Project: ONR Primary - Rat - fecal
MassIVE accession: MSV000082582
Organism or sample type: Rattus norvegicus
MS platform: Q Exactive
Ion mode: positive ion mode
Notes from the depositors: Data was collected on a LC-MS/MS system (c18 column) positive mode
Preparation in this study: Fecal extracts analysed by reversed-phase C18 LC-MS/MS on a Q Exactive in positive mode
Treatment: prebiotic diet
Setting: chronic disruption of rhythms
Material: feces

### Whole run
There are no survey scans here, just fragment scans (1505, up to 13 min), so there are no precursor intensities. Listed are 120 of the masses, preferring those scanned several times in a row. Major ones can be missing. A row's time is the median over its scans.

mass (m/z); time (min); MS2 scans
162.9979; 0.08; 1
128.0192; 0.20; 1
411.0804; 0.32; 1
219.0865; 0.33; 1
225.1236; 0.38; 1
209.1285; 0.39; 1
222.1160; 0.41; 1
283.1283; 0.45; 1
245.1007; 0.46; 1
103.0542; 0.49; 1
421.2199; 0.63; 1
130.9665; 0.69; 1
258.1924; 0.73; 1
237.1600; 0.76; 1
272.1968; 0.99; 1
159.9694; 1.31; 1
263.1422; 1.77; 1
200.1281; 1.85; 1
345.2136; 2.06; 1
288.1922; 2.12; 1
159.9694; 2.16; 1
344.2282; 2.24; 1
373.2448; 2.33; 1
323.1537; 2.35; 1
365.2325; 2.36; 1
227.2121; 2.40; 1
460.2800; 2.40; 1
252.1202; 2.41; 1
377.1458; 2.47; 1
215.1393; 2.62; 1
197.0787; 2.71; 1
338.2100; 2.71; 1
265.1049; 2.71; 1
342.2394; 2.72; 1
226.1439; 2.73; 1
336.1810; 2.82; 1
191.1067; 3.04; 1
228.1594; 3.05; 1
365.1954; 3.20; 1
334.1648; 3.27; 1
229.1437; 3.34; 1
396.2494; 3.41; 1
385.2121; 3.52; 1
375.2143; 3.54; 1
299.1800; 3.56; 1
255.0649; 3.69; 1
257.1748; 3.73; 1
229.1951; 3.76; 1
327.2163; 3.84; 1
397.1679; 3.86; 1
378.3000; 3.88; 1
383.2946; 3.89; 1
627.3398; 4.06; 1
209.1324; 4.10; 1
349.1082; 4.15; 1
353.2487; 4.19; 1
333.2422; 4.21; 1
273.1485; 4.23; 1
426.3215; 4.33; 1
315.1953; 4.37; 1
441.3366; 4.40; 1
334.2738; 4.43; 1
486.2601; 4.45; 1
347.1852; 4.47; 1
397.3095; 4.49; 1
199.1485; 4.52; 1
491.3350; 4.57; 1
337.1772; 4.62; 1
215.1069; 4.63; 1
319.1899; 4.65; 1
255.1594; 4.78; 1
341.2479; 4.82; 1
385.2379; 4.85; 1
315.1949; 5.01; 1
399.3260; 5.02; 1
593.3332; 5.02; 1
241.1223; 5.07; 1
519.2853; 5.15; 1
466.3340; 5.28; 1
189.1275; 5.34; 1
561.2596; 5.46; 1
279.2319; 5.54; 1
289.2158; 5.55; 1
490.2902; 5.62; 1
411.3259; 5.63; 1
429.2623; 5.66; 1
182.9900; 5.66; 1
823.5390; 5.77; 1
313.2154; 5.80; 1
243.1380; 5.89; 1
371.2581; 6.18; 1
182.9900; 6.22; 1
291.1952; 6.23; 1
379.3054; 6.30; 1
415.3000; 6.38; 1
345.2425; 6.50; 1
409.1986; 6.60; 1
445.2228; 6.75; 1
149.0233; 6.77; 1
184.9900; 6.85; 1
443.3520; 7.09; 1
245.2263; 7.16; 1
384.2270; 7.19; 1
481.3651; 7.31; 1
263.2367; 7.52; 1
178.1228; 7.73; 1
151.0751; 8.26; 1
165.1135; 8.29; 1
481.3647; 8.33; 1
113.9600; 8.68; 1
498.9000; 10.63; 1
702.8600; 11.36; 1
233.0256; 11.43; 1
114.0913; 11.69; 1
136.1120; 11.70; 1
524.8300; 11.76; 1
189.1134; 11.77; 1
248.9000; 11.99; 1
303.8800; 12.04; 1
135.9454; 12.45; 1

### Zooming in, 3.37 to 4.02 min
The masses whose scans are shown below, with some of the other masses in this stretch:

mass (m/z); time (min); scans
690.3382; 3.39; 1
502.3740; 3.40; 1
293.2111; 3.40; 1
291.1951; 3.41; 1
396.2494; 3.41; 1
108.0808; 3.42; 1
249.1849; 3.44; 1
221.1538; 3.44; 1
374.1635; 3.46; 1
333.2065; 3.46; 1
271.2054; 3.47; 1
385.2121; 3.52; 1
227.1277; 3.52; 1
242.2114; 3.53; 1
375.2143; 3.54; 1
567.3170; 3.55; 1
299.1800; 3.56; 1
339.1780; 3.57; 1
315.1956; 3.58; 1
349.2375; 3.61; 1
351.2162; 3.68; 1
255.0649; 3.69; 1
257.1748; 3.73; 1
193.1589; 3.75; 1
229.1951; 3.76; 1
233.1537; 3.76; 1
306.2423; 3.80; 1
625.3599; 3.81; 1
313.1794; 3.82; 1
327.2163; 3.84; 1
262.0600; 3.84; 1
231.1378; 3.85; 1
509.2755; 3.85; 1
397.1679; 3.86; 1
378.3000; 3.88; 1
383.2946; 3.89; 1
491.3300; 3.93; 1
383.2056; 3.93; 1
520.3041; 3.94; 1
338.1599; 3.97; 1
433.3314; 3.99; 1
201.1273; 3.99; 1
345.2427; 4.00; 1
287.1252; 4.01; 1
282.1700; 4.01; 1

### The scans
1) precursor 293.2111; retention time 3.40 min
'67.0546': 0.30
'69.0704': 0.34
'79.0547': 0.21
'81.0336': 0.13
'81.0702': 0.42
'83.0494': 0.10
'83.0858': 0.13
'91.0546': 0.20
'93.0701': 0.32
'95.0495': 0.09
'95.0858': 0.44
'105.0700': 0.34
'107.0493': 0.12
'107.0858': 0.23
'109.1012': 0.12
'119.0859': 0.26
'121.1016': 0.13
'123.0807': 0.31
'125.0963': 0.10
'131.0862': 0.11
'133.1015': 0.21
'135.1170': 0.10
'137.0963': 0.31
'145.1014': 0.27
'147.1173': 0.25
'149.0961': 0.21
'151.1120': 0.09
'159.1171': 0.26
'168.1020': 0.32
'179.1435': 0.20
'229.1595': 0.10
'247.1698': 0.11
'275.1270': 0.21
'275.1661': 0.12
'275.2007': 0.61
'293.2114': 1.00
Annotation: Composition C18H29O3+; not identified further.
Peaks:
67.0546 = C5H7+
69.0704 = C5H9+
79.0547 = C6H7+
81.0336 = C5H5O+
81.0702 = C6H9+
83.0494 = C5H7O+
83.0858 = C6H11+
91.0546 = C7H7+
93.0701 = C7H9+
95.0495 = C6H7O+ (C12H22O2 lost)
95.0858 = C7H11+ (C11H18O3 lost)
105.0700 = C8H9+ (C10H20O3 lost)
107.0493 = C7H7O+ (C11H22O2 lost)
107.0858 = C8H11+ (C10H18O3 lost)
109.1012 = C8H13+ (C10H16O3 lost)
119.0859 = C9H11+ (C9H18O3 lost)
121.1016 = C9H13+ (C9H16O3 lost)
123.0807 = C8H11O+ (C10H18O2 lost)
125.0963 = C8H13O+ (C10H16O2 lost)
131.0862 = C10H11+ (C8H18O3 lost)
133.1015 = C10H13+ (C8H16O3 lost)
135.1170 = C10H15+ (C8H14O3 lost)
137.0963 = C9H13O+ (C9H16O2 lost)
145.1014 = C11H13+ (C7H16O3 lost)
147.1173 = C11H15+ (C7H14O3 lost)
149.0961 = C10H13O+ (C8H16O2 lost)
151.1120 = C10H15O+ (C8H14O2 lost)
159.1171 = C12H15+ (C6H14O3 lost)
179.1435 = C12H19O+ (C6H10O2 lost)
229.1595 = C16H21O+
247.1698 = C16H23O2+ (C2H6O lost)
275.2007 = C18H27O2+ (H2O lost)
293.2114 = C18H29O3+ precursor

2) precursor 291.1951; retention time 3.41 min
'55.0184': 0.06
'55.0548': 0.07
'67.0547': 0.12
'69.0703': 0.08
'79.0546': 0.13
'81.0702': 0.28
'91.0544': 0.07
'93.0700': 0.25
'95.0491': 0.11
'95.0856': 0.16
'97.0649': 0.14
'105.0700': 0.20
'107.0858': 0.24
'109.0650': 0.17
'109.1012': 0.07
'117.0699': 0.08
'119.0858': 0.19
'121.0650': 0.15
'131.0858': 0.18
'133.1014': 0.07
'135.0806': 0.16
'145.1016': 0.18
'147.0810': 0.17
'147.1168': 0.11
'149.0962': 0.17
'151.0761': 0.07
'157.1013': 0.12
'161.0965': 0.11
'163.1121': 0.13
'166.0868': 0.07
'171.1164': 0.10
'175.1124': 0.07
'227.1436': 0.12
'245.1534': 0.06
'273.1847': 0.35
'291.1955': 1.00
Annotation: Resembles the [M+H-2H2O]+ spectrum of FA 18:2;O3 (m/z 293.2111); the precursor differs by -H2. (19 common, 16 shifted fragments) That gives C18H27O3+. The link is tentative.
Peaks:
55.0184 = C3H3O+
55.0548 = C4H7+
67.0547 = C5H7+
69.0703 = C5H9+
79.0546 = C6H7+
81.0702 = C6H9+
91.0544 = C7H7+
93.0700 = C7H9+ (C11H18O3 lost)
95.0491 = C6H7O+ (C12H20O2 lost)
95.0856 = C7H11+ (C11H16O3 lost)
97.0649 = C6H9O+ (C12H18O2 lost)
105.0700 = C8H9+ (C10H18O3 lost)
107.0858 = C8H11+ (C10H16O3 lost)
109.0650 = C7H9O+ (C11H18O2 lost)
109.1012 = C8H13+ (C10H14O3 lost)
117.0699 = C9H9+ (C9H18O3 lost)
119.0858 = C9H11+ (C9H16O3 lost)
121.0650 = C8H9O+ (C10H18O2 lost)
131.0858 = C10H11+ (C8H16O3 lost)
133.1014 = C10H13+ (C8H14O3 lost)
135.0806 = C9H11O+ (C9H16O2 lost)
145.1016 = C11H13+ (C7H14O3 lost)
147.0810 = C10H11O+ (C8H16O2 lost)
147.1168 = C11H15+ (C7H12O3 lost)
149.0962 = C10H13O+ (C8H14O2 lost)
157.1013 = C12H13+ (C6H14O3 lost)
161.0965 = C11H13O+ (C7H14O2 lost)
163.1121 = C11H15O+ (C7H12O2 lost)
171.1164 = C13H15+ (C5H12O3 lost)
273.1847 = C18H25O2+ (H2O lost)
291.1955 = C18H27O3+ precursor

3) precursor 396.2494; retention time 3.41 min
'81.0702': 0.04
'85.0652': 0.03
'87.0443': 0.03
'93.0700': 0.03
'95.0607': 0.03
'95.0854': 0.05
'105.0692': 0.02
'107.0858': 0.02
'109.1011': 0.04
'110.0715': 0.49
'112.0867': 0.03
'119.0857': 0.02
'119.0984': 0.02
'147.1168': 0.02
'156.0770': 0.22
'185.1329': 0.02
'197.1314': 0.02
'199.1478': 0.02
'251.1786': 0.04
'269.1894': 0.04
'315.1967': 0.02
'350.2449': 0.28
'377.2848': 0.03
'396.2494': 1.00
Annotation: Likely formula C20H33N3O5 ([M+H]+, ion C20H34N3O5+).
Peaks:
81.0702 = C6H9+
85.0652 = C5H9O+
87.0443 = C4H7O2+
93.0700 = C7H9+
95.0607 = C5H7N2+
95.0854 = C7H11+
107.0858 = C8H11+
109.1011 = C8H13+
110.0715 = C5H8N3+
112.0867 = C5H10N3+
119.0857 = C9H11+
147.1168 = C11H15+
156.0770 = C6H10N3O2+
185.1329 = C14H17+
199.1478 = C15H19+ (C5H15N3O5 lost)
350.2449 = C19H32N3O3+ (CH2O2 lost)
396.2494 = C20H34N3O5+ precursor
Structure candidates for C20H33N3O5 [M+H]+, most likely first:
15% O=C(O)CCCCCCCCCCCCC(=O)NC(Cc1cnc[nH]1)C(=O)O (in silico)
3% CCCCCCCCCCOC(=O)CCC(=O)NC(Cc1cnc[nH]1)C(=O)O (in silico)
82% not listed

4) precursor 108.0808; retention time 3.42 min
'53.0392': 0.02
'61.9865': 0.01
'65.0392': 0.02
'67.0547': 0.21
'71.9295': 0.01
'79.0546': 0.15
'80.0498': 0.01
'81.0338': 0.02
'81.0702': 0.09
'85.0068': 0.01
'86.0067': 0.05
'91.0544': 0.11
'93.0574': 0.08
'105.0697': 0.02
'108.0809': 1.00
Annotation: Composition C7H10N+; not identified further.
Peaks:
53.0392 = C4H5+ (C3H5N lost)
65.0392 = C5H5+ (C2H5N lost)
67.0547 = C5H7+ (C2H3N lost)
79.0546 = C6H7+ (CH3N lost)
80.0498 = C5H6N+ (C2H4 lost)
81.0702 = C6H9+ (HCN lost)
91.0544 = C7H7+ (NH3 lost)
93.0574 = C6H7N+•
108.0809 = C7H10N+ precursor

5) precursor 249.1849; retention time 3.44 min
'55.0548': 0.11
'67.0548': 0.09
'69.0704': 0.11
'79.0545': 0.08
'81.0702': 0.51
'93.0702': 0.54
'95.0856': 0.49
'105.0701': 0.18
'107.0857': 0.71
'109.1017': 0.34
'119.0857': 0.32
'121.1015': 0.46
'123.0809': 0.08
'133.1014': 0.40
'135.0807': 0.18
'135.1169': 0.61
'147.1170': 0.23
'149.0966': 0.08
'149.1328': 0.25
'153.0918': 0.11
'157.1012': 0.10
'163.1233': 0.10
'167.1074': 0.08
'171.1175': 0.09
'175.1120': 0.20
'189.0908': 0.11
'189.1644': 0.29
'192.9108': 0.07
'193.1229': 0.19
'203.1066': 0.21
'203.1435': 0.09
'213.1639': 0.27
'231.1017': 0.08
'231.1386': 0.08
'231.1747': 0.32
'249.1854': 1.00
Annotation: Composition C16H25O2+; not identified further.
Peaks:
55.0548 = C4H7+ (C12H18O2 lost)
67.0548 = C5H7+ (C11H18O2 lost)
69.0704 = C5H9+ (C11H16O2 lost)
79.0545 = C6H7+ (C10H18O2 lost)
81.0702 = C6H9+ (C10H16O2 lost)
93.0702 = C7H9+ (C9H16O2 lost)
95.0856 = C7H11+ (C9H14O2 lost)
105.0701 = C8H9+ (C8H16O2 lost)
107.0857 = C8H11+ (C8H14O2 lost)
109.1017 = C8H13+ (C8H12O2 lost)
119.0857 = C9H11+ (C7H14O2 lost)
121.1015 = C9H13+ (C7H12O2 lost)
123.0809 = C8H11O+ (C8H14O lost)
133.1014 = C10H13+ (C6H12O2 lost)
135.0807 = C9H11O+ (C7H14O lost)
135.1169 = C10H15+ (C6H10O2 lost)
147.1170 = C11H15+ (C5H10O2 lost)
149.0966 = C10H13O+ (C6H12O lost)
149.1328 = C11H17+ (C5H8O2 lost)
153.0918 = C9H13O2+ (C7H12 lost)
167.1074 = C10H15O2+ (C6H10 lost)
171.1175 = C13H15+
175.1120 = C12H15O+ (C4H10O lost)
189.1644 = C14H21+ (C2H4O2 lost)
193.1229 = C12H17O2+ (C4H8 lost)
203.1435 = C14H19O+ (C2H6O lost)
213.1639 = C16H21+ (2 H2O lost)
231.1747 = C16H23O+ (H2O lost)
249.1854 = C16H25O2+ precursor

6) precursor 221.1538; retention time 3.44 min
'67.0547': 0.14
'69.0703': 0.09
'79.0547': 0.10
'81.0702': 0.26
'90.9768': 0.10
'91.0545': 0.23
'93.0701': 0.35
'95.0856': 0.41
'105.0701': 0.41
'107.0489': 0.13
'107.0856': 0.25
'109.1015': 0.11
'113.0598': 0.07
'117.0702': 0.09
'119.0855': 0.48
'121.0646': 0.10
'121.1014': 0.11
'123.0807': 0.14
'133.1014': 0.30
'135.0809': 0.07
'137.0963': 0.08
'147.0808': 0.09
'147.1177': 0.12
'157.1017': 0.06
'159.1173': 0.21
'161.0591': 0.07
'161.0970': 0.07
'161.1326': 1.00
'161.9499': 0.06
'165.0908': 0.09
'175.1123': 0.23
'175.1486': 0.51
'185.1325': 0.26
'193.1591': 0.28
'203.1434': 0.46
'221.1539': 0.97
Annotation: Composition C14H21O2+; not identified further.
Peaks:
67.0547 = C5H7+ (C9H14O2 lost)
69.0703 = C5H9+ (C9H12O2 lost)
79.0547 = C6H7+ (C8H14O2 lost)
81.0702 = C6H9+ (C8H12O2 lost)
91.0545 = C7H7+ (C7H14O2 lost)
93.0701 = C7H9+ (C7H12O2 lost)
95.0856 = C7H11+ (C7H10O2 lost)
105.0701 = C8H9+ (C6H12O2 lost)
107.0489 = C7H7O+ (C7H14O lost)
107.0856 = C8H11+ (C6H10O2 lost)
109.1015 = C8H13+ (C6H8O2 lost)
113.0598 = C6H9O2+ (C8H12 lost)
117.0702 = C9H9+ (C5H12O2 lost)
119.0855 = C9H11+ (C5H10O2 lost)
121.0646 = C8H9O+ (C6H12O lost)
121.1014 = C9H13+ (C5H8O2 lost)
123.0807 = C8H11O+ (C6H10O lost)
133.1014 = C10H13+ (C4H8O2 lost)
135.0809 = C9H11O+ (C5H10O lost)
137.0963 = C9H13O+ (C5H8O lost)
147.0808 = C10H11O+ (C4H10O lost)
147.1177 = C11H15+ (C3H6O2 lost)
157.1017 = C12H13+
159.1173 = C12H15+ (C2H6O2 lost)
161.0970 = C11H13O+ (C3H8O lost)
161.1326 = C12H17+ (C2H4O2 lost)
165.0908 = C10H13O2+ (C4H8 lost)
175.1123 = C12H15O+ (C2H6O lost)
175.1486 = C13H19+ (CH2O2 lost)
185.1325 = C14H17+ (2 H2O lost)
193.1591 = C13H21O+ (CO lost)
203.1434 = C14H19O+ (H2O lost)
221.1539 = C14H21O2+ precursor

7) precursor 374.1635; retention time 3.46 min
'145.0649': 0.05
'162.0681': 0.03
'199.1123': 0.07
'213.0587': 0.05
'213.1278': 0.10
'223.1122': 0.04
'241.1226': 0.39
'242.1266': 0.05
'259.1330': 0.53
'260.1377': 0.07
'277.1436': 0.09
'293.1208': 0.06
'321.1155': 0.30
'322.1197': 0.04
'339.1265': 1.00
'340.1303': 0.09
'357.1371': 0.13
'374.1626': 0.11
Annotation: Composition C17H28NO6S+; not identified further.
Peaks:
145.0649 = C10H9O+
199.1123 = C14H15O+
213.0587 = C10H13O3S+ (C7H15NO3 lost)
213.1278 = C15H17O+
223.1122 = C16H15O+
241.1226 = C16H17O2+
259.1330 = C16H19O3+
277.1436 = C16H21O4+
293.1208 = C16H21O3S+
321.1155 = C17H21O4S+ (2 H2O + NH3 lost)
339.1265 = C17H23O5S+ (H2O + NH3 lost)
357.1371 = C17H25O6S+ (NH3 lost)
374.1626 = C17H28NO6S+ precursor

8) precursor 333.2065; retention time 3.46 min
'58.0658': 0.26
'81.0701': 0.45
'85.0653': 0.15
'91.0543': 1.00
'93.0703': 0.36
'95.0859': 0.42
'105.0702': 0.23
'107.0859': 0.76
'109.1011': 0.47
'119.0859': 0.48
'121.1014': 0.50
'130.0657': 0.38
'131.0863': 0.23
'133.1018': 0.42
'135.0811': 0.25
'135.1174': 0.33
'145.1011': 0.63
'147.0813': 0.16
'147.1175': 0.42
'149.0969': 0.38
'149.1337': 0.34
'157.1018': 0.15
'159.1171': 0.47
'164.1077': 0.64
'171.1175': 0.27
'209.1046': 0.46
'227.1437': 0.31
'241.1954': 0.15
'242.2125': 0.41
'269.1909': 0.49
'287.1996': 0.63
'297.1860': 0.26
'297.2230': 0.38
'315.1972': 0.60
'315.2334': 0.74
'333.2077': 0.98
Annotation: Composition C20H29O4+; not identified further.
Peaks:
81.0701 = C6H9+
85.0653 = C5H9O+
91.0543 = C7H7+
93.0703 = C7H9+
95.0859 = C7H11+
105.0702 = C8H9+
107.0859 = C8H11+
109.1011 = C8H13+
119.0859 = C9H11+
121.1014 = C9H13+
131.0863 = C10H11+
133.1018 = C10H13+
135.0811 = C9H11O+ (C11H18O3 lost)
135.1174 = C10H15+ (C10H14O4 lost)
145.1011 = C11H13+ (C9H16O4 lost)
147.0813 = C10H11O+ (C10H18O3 lost)
147.1175 = C11H15+ (C9H14O4 lost)
149.0969 = C10H13O+ (C10H16O3 lost)
149.1337 = C11H17+ (C9H12O4 lost)
157.1018 = C12H13+ (C8H16O4 lost)
159.1171 = C12H15+ (C8H14O4 lost)
171.1175 = C13H15+ (C7H14O4 lost)
227.1437 = C16H19O+ (C4H10O3 lost)
241.1954 = C18H25+ (C2H4O4 lost)
269.1909 = C19H25O+ (CH2O2 + H2O lost)
297.1860 = C20H25O2+ (2 H2O lost)
333.2077 = C20H29O4+ precursor

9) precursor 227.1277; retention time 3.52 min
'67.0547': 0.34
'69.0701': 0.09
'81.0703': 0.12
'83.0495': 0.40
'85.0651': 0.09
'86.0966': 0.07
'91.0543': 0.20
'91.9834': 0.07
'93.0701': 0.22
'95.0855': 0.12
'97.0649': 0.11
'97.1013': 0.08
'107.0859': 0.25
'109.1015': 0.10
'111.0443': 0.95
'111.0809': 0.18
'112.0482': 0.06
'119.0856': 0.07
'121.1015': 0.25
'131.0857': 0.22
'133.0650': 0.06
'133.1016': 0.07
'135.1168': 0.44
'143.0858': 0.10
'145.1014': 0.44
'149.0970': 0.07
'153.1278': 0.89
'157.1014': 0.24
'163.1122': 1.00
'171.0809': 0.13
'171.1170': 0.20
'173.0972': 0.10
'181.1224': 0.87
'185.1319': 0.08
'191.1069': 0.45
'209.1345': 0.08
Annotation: Composition C12H19O4+; not identified further.
Peaks:
67.0547 = C5H7+ (C7H12O4 lost)
69.0701 = C5H9+ (C7H10O4 lost)
81.0703 = C6H9+ (C6H10O4 lost)
83.0495 = C5H7O+ (C7H12O3 lost)
85.0651 = C5H9O+ (C7H10O3 lost)
91.0543 = C7H7+ (C5H12O4 lost)
93.0701 = C7H9+ (C5H10O4 lost)
95.0855 = C7H11+ (C5H8O4 lost)
97.0649 = C6H9O+ (C6H10O3 lost)
97.1013 = C7H13+ (C5H6O4 lost)
107.0859 = C8H11+ (C4H8O4 lost)
109.1015 = C8H13+ (C4H6O4 lost)
111.0443 = C6H7O2+ (C6H12O2 lost)
111.0809 = C7H11O+ (C5H8O3 lost)
119.0856 = C9H11+ (C3H8O4 lost)
121.1015 = C9H13+ (C3H6O4 lost)
131.0857 = C10H11+
133.0650 = C9H9O+
133.1016 = C10H13+ (C2H6O4 lost)
135.1168 = C10H15+ (C2H4O4 lost)
143.0858 = C11H11+
145.1014 = C11H13+
149.0970 = C10H13O+ (C2H6O3 lost)
153.1278 = C10H17O+ (C2H2O3 lost)
163.1122 = C11H15O+ (CH2O2 + H2O lost)
173.0972 = C12H13O+ (3 H2O lost)
181.1224 = C11H17O2+ (CH2O2 lost)
191.1069 = C12H15O2+ (2 H2O lost)

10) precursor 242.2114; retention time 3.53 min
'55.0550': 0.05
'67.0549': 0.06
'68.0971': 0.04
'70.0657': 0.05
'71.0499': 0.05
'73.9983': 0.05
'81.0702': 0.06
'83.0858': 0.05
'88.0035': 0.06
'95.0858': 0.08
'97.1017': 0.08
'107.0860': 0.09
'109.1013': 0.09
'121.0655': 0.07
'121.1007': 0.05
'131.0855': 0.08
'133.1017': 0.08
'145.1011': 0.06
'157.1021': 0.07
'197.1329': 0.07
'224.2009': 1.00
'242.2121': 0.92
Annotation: Composition C14H28NO2+; not identified further.
Peaks:
55.0550 = C4H7+ (C10H21NO2 lost)
67.0549 = C5H7+ (C9H21NO2 lost)
70.0657 = C4H8N+ (C10H20O2 lost)
71.0499 = C4H7O+ (C10H21NO lost)
81.0702 = C6H9+ (C8H19NO2 lost)
83.0858 = C6H11+ (C8H17NO2 lost)
95.0858 = C7H11+ (C7H17NO2 lost)
97.1017 = C7H13+ (C7H15NO2 lost)
107.0860 = C8H11+
109.1013 = C8H13+ (C6H15NO2 lost)
121.0655 = C8H9O+
121.1007 = C9H13+
131.0855 = C10H11+
133.1017 = C10H13+
224.2009 = C14H26NO+ (H2O lost)
242.2121 = C14H28NO2+ precursor

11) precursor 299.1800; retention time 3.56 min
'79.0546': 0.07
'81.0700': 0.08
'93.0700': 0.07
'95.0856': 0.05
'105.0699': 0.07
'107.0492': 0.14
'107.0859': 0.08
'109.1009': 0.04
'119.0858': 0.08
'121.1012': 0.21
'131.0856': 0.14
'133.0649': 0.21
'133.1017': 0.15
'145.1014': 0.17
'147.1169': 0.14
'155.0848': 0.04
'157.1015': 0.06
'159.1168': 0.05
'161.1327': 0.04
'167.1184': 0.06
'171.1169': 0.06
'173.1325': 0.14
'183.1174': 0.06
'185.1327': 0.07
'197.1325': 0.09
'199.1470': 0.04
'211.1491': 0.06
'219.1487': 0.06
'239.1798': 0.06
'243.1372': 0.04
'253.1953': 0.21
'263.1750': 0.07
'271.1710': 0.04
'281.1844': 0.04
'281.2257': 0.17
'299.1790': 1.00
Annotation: Fragments with one fitting formula: 167.1184 C9H15N2O+, 161.1327 C12H17+, 147.1169 C11H15+, 133.1017 C10H13+, 121.1012 C9H13+, 119.0858 C9H11+, 109.1009 C8H13+, 107.0859 C8H11+, 107.0492 C7H7O+, 105.0699 C8H9+, 95.0856 C7H11+, 93.0700 C7H9+, 81.0700 C6H9+, 79.0546 C6H7+.

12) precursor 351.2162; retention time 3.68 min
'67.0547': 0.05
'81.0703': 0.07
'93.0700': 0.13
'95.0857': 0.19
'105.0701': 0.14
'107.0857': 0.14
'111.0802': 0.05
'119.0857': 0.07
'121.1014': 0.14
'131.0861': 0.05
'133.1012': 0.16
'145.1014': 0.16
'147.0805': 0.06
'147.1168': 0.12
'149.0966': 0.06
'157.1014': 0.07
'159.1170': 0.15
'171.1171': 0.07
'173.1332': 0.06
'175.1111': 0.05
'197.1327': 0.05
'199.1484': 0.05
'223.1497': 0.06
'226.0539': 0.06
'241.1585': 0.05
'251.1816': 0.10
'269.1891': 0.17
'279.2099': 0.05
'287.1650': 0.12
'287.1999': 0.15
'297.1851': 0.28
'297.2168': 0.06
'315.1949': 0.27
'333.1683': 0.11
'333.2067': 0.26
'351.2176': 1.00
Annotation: Likely formula C20H30O5 ([M+H]+, ion C20H31O5+).
Peaks:
67.0547 = C5H7+
81.0703 = C6H9+
93.0700 = C7H9+
95.0857 = C7H11+
105.0701 = C8H9+
107.0857 = C8H11+
111.0802 = C7H11O+
119.0857 = C9H11+
121.1014 = C9H13+
131.0861 = C10H11+
133.1012 = C10H13+
145.1014 = C11H13+
147.0805 = C10H11O+
147.1168 = C11H15+
149.0966 = C10H13O+
157.1014 = C12H13+ (C8H18O5 lost)
159.1170 = C12H15+ (C8H16O5 lost)
171.1171 = C13H15+ (C7H16O5 lost)
173.1332 = C13H17+ (C7H14O5 lost)
175.1111 = C12H15O+ (C8H16O4 lost)
199.1484 = C15H19+ (C5H12O5 lost)
241.1585 = C17H21O+
287.1650 = C18H23O3+
297.1851 = C20H25O2+ (3 H2O lost)
315.1949 = C20H27O3+ (2 H2O lost)
333.2067 = C20H29O4+ (H2O lost)
351.2176 = C20H31O5+ precursor

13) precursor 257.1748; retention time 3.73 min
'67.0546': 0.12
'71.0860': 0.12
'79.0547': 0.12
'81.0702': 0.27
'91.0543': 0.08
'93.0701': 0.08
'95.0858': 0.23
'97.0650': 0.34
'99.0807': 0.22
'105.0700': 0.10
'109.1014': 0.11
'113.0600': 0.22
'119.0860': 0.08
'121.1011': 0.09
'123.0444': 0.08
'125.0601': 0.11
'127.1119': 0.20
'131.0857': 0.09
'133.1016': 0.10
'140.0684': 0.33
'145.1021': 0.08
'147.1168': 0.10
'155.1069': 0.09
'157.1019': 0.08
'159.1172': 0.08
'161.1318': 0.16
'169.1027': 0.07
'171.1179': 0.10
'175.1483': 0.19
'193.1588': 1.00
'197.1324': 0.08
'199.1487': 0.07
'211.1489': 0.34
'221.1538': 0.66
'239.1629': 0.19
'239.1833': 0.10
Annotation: Likely formula C14H24O4 ([M+H]+, ion C14H25O4+).
Peaks:
67.0546 = C5H7+ (C9H18O4 lost)
71.0860 = C5H11+ (C9H14O4 lost)
79.0547 = C6H7+ (C8H18O4 lost)
81.0702 = C6H9+ (C8H16O4 lost)
91.0543 = C7H7+
93.0701 = C7H9+ (C7H16O4 lost)
95.0858 = C7H11+ (C7H14O4 lost)
97.0650 = C6H9O+ (C8H16O3 lost)
99.0807 = C6H11O+ (C8H14O3 lost)
105.0700 = C8H9+
109.1014 = C8H13+ (C6H12O4 lost)
113.0600 = C6H9O2+ (C8H16O2 lost)
119.0860 = C9H11+
121.1011 = C9H13+ (C5H12O4 lost)
123.0444 = C7H7O2+
125.0601 = C7H9O2+ (C7H16O2 lost)
127.1119 = C8H15O+ (C6H10O3 lost)
131.0857 = C10H11+
133.1016 = C10H13+
145.1021 = C11H13+
147.1168 = C11H15+
155.1069 = C9H15O2+ (C5H10O2 lost)
157.1019 = C12H13+
159.1172 = C12H15+
161.1318 = C12H17+
171.1179 = C13H15+
175.1483 = C13H19+
193.1588 = C13H21O+ (CH2O2 + H2O lost)
221.1538 = C14H21O2+ (2 H2O lost)

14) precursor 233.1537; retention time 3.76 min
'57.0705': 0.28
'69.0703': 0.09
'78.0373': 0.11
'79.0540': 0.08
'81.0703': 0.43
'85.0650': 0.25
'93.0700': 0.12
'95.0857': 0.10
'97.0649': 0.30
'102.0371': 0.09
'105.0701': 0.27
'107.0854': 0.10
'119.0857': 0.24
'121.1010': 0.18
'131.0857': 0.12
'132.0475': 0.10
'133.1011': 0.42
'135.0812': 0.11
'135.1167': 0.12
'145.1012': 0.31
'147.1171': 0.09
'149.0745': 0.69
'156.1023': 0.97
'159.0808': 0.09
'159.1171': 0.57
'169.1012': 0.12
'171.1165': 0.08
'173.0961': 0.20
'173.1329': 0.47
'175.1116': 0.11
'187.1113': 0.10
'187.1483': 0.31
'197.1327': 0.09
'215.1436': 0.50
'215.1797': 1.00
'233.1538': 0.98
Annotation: Composition C15H21O2+; not identified further.
Peaks:
57.0705 = C4H9+ (C11H12O2 lost)
69.0703 = C5H9+ (C10H12O2 lost)
79.0540 = C6H7+ (C9H14O2 lost)
81.0703 = C6H9+ (C9H12O2 lost)
85.0650 = C5H9O+ (C10H12O lost)
93.0700 = C7H9+ (C8H12O2 lost)
95.0857 = C7H11+ (C8H10O2 lost)
97.0649 = C6H9O+ (C9H12O lost)
105.0701 = C8H9+ (C7H12O2 lost)
107.0854 = C8H11+ (C7H10O2 lost)
119.0857 = C9H11+ (C6H10O2 lost)
121.1010 = C9H13+ (C6H8O2 lost)
131.0857 = C10H11+ (C5H10O2 lost)
133.1011 = C10H13+ (C5H8O2 lost)
135.0812 = C9H11O+ (C6H10O lost)
135.1167 = C10H15+ (C5H6O2 lost)
145.1012 = C11H13+ (C4H8O2 lost)
147.1171 = C11H15+ (C4H6O2 lost)
159.0808 = C11H11O+ (C4H10O lost)
159.1171 = C12H15+ (C3H6O2 lost)
169.1012 = C13H13+
171.1165 = C13H15+ (C2H6O2 lost)
173.0961 = C12H13O+ (C3H8O lost)
173.1329 = C13H17+ (C2H4O2 lost)
175.1116 = C12H15O+ (C3H6O lost)
187.1113 = C13H15O+ (C2H6O lost)
187.1483 = C14H19+ (CH2O2 lost)
197.1327 = C15H17+ (2 H2O lost)
215.1436 = C15H19O+ (H2O lost)
233.1538 = C15H21O2+ precursor

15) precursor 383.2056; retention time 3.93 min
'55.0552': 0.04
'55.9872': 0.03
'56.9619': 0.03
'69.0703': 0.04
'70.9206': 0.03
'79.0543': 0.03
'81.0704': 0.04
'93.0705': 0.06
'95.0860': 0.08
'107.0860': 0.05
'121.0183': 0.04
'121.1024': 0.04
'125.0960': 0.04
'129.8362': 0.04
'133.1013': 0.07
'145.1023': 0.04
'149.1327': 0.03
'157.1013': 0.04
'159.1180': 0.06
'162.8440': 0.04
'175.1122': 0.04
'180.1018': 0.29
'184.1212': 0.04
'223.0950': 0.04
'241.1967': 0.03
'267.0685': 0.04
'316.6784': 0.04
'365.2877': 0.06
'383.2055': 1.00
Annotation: Fragments with one fitting formula: 157.1013 C12H13+, 149.1327 C11H17+, 133.1013 C10H13+, 125.0960 C8H13O+, 107.0860 C8H11+, 95.0860 C7H11+, 93.0705 C7H9+, 81.0704 C6H9+, 79.0543 C6H7+, 69.0703 C5H9+. Candidate ion formulas, none certain: C14H32N4O6P+, score 0.17.

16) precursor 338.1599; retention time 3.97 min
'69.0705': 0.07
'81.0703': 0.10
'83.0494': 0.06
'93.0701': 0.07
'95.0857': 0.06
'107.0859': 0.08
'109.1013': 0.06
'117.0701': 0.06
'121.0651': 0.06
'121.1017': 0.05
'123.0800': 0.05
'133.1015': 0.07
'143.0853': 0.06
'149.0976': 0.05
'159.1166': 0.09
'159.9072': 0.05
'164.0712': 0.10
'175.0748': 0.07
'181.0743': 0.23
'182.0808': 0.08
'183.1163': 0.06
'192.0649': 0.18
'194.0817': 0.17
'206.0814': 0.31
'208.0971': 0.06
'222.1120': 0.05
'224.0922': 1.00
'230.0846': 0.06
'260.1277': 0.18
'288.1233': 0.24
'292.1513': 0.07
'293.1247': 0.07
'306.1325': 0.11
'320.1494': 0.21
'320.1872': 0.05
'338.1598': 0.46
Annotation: Likely formula C17H23NO6 ([M+H]+, ion C17H24NO6+).
Peaks:
69.0705 = C5H9+
81.0703 = C6H9+
83.0494 = C5H7O+
93.0701 = C7H9+
95.0857 = C7H11+
107.0859 = C8H11+
109.1013 = C8H13+
117.0701 = C9H9+
121.0651 = C8H9O+
121.1017 = C9H13+
123.0800 = C8H11O+
133.1015 = C10H13+
143.0853 = C11H11+ (C6H13NO6 lost)
159.1166 = C12H15+ (C5H9NO6 lost)
164.0712 = C9H10NO2+ (C8H14O4 lost)
175.0748 = C11H11O2+ (C6H13NO4 lost)
181.0743 = C9H11NO3+•
182.0808 = C9H12NO3+ (C8H12O3 lost)
183.1163 = C14H15+ (C3H9NO6 lost)
192.0649 = C10H10NO3+ (C7H14O3 lost)
194.0817 = C10H12NO3+ (C7H12O3 lost)
206.0814 = C11H12NO3+ (C6H12O3 lost)
208.0971 = C11H14NO3+ (C6H10O3 lost)
222.1120 = C12H16NO3+ (C5H8O3 lost)
224.0922 = C11H14NO4+ (C6H10O2 lost)
260.1277 = C15H18NO3+ (C2H6O3 lost)
288.1233 = C16H18NO4+
320.1494 = C17H22NO5+ (H2O lost)
338.1598 = C17H24NO6+ precursor

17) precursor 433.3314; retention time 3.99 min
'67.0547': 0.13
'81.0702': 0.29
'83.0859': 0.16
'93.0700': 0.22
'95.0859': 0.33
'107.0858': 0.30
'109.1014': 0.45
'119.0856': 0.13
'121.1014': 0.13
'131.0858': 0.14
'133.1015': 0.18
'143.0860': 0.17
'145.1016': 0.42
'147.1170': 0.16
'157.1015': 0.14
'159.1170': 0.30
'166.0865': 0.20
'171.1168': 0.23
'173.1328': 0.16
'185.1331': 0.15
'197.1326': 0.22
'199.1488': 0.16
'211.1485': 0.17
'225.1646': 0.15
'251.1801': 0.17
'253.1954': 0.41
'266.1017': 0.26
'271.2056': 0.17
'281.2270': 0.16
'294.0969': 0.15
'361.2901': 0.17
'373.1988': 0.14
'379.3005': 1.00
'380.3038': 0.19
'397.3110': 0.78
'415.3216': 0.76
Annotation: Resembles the [M+H-H2O]+ spectrum of 5beta-Bufol (CC(CCCC(C)(O)CO)C1CCC2C3C(O)CC4CC(O)CCC4(C)C3CC(O)C12C, m/z 435.3469); the precursor differs by -H2. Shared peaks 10, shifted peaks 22. That gives C27H45O4+. The scaffold is a hypothesis.
Peaks:
93.0700 = C7H9+
95.0859 = C7H11+
107.0858 = C8H11+
109.1014 = C8H13+
119.0856 = C9H11+
121.1014 = C9H13+
131.0858 = C10H11+
133.1015 = C10H13+
143.0860 = C11H11+
145.1016 = C11H13+
147.1170 = C11H15+
157.1015 = C12H13+
159.1170 = C12H15+
171.1168 = C13H15+
173.1328 = C13H17+
185.1331 = C14H17+
197.1326 = C15H17+
199.1488 = C15H19+
211.1485 = C16H19+
225.1646 = C17H21+
271.2056 = C19H27O+ (C8H18O3 lost)
361.2901 = C27H37+
379.3005 = C27H39O+ (3 H2O lost)
397.3110 = C27H41O2+ (2 H2O lost)
415.3216 = C27H43O3+ (H2O lost)

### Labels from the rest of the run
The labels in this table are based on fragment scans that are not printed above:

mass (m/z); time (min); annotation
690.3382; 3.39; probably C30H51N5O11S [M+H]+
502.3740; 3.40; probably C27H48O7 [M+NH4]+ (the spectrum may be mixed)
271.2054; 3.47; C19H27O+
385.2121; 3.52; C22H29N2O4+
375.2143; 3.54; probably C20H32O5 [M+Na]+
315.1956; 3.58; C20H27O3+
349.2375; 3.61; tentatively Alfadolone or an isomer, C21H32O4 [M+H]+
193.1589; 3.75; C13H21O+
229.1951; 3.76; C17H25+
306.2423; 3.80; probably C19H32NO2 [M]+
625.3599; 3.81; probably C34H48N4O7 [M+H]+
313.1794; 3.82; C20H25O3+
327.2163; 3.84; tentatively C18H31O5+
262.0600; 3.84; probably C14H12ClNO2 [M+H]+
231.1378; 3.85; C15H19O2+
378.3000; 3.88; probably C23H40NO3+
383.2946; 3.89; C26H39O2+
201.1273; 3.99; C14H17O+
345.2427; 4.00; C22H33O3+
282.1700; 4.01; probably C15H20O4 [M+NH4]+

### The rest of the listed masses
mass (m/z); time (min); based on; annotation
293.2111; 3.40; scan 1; C18H29O3+
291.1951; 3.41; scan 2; C18H27O3+
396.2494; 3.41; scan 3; probably C20H33N3O5 [M+H]+
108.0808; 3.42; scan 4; C7H10N+
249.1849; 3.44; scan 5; C16H25O2+
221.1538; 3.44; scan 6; C14H21O2+
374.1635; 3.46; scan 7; C17H28NO6S+
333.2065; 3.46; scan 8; C20H29O4+
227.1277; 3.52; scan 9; C12H19O4+
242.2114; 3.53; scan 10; C14H28NO2+
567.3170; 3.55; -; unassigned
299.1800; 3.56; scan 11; unassigned
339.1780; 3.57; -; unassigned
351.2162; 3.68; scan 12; probably C20H30O5 [M+H]+
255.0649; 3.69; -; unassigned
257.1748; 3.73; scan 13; probably C14H24O4 [M+H]+
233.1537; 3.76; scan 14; C15H21O2+
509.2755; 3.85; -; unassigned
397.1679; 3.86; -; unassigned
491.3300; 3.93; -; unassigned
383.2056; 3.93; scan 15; unassigned
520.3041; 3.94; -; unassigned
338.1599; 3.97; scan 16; probably C17H23NO6 [M+H]+
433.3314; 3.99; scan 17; C27H45O4+
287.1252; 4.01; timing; probably [M+Na]+ of the molecule that gives 282.1700 (C15H20O4)

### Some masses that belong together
- At 4.01 min, 2 masses probably come from one molecule, C15H20O4: 282.1700 [M+NH4]+ and 287.1252 [M+Na]+.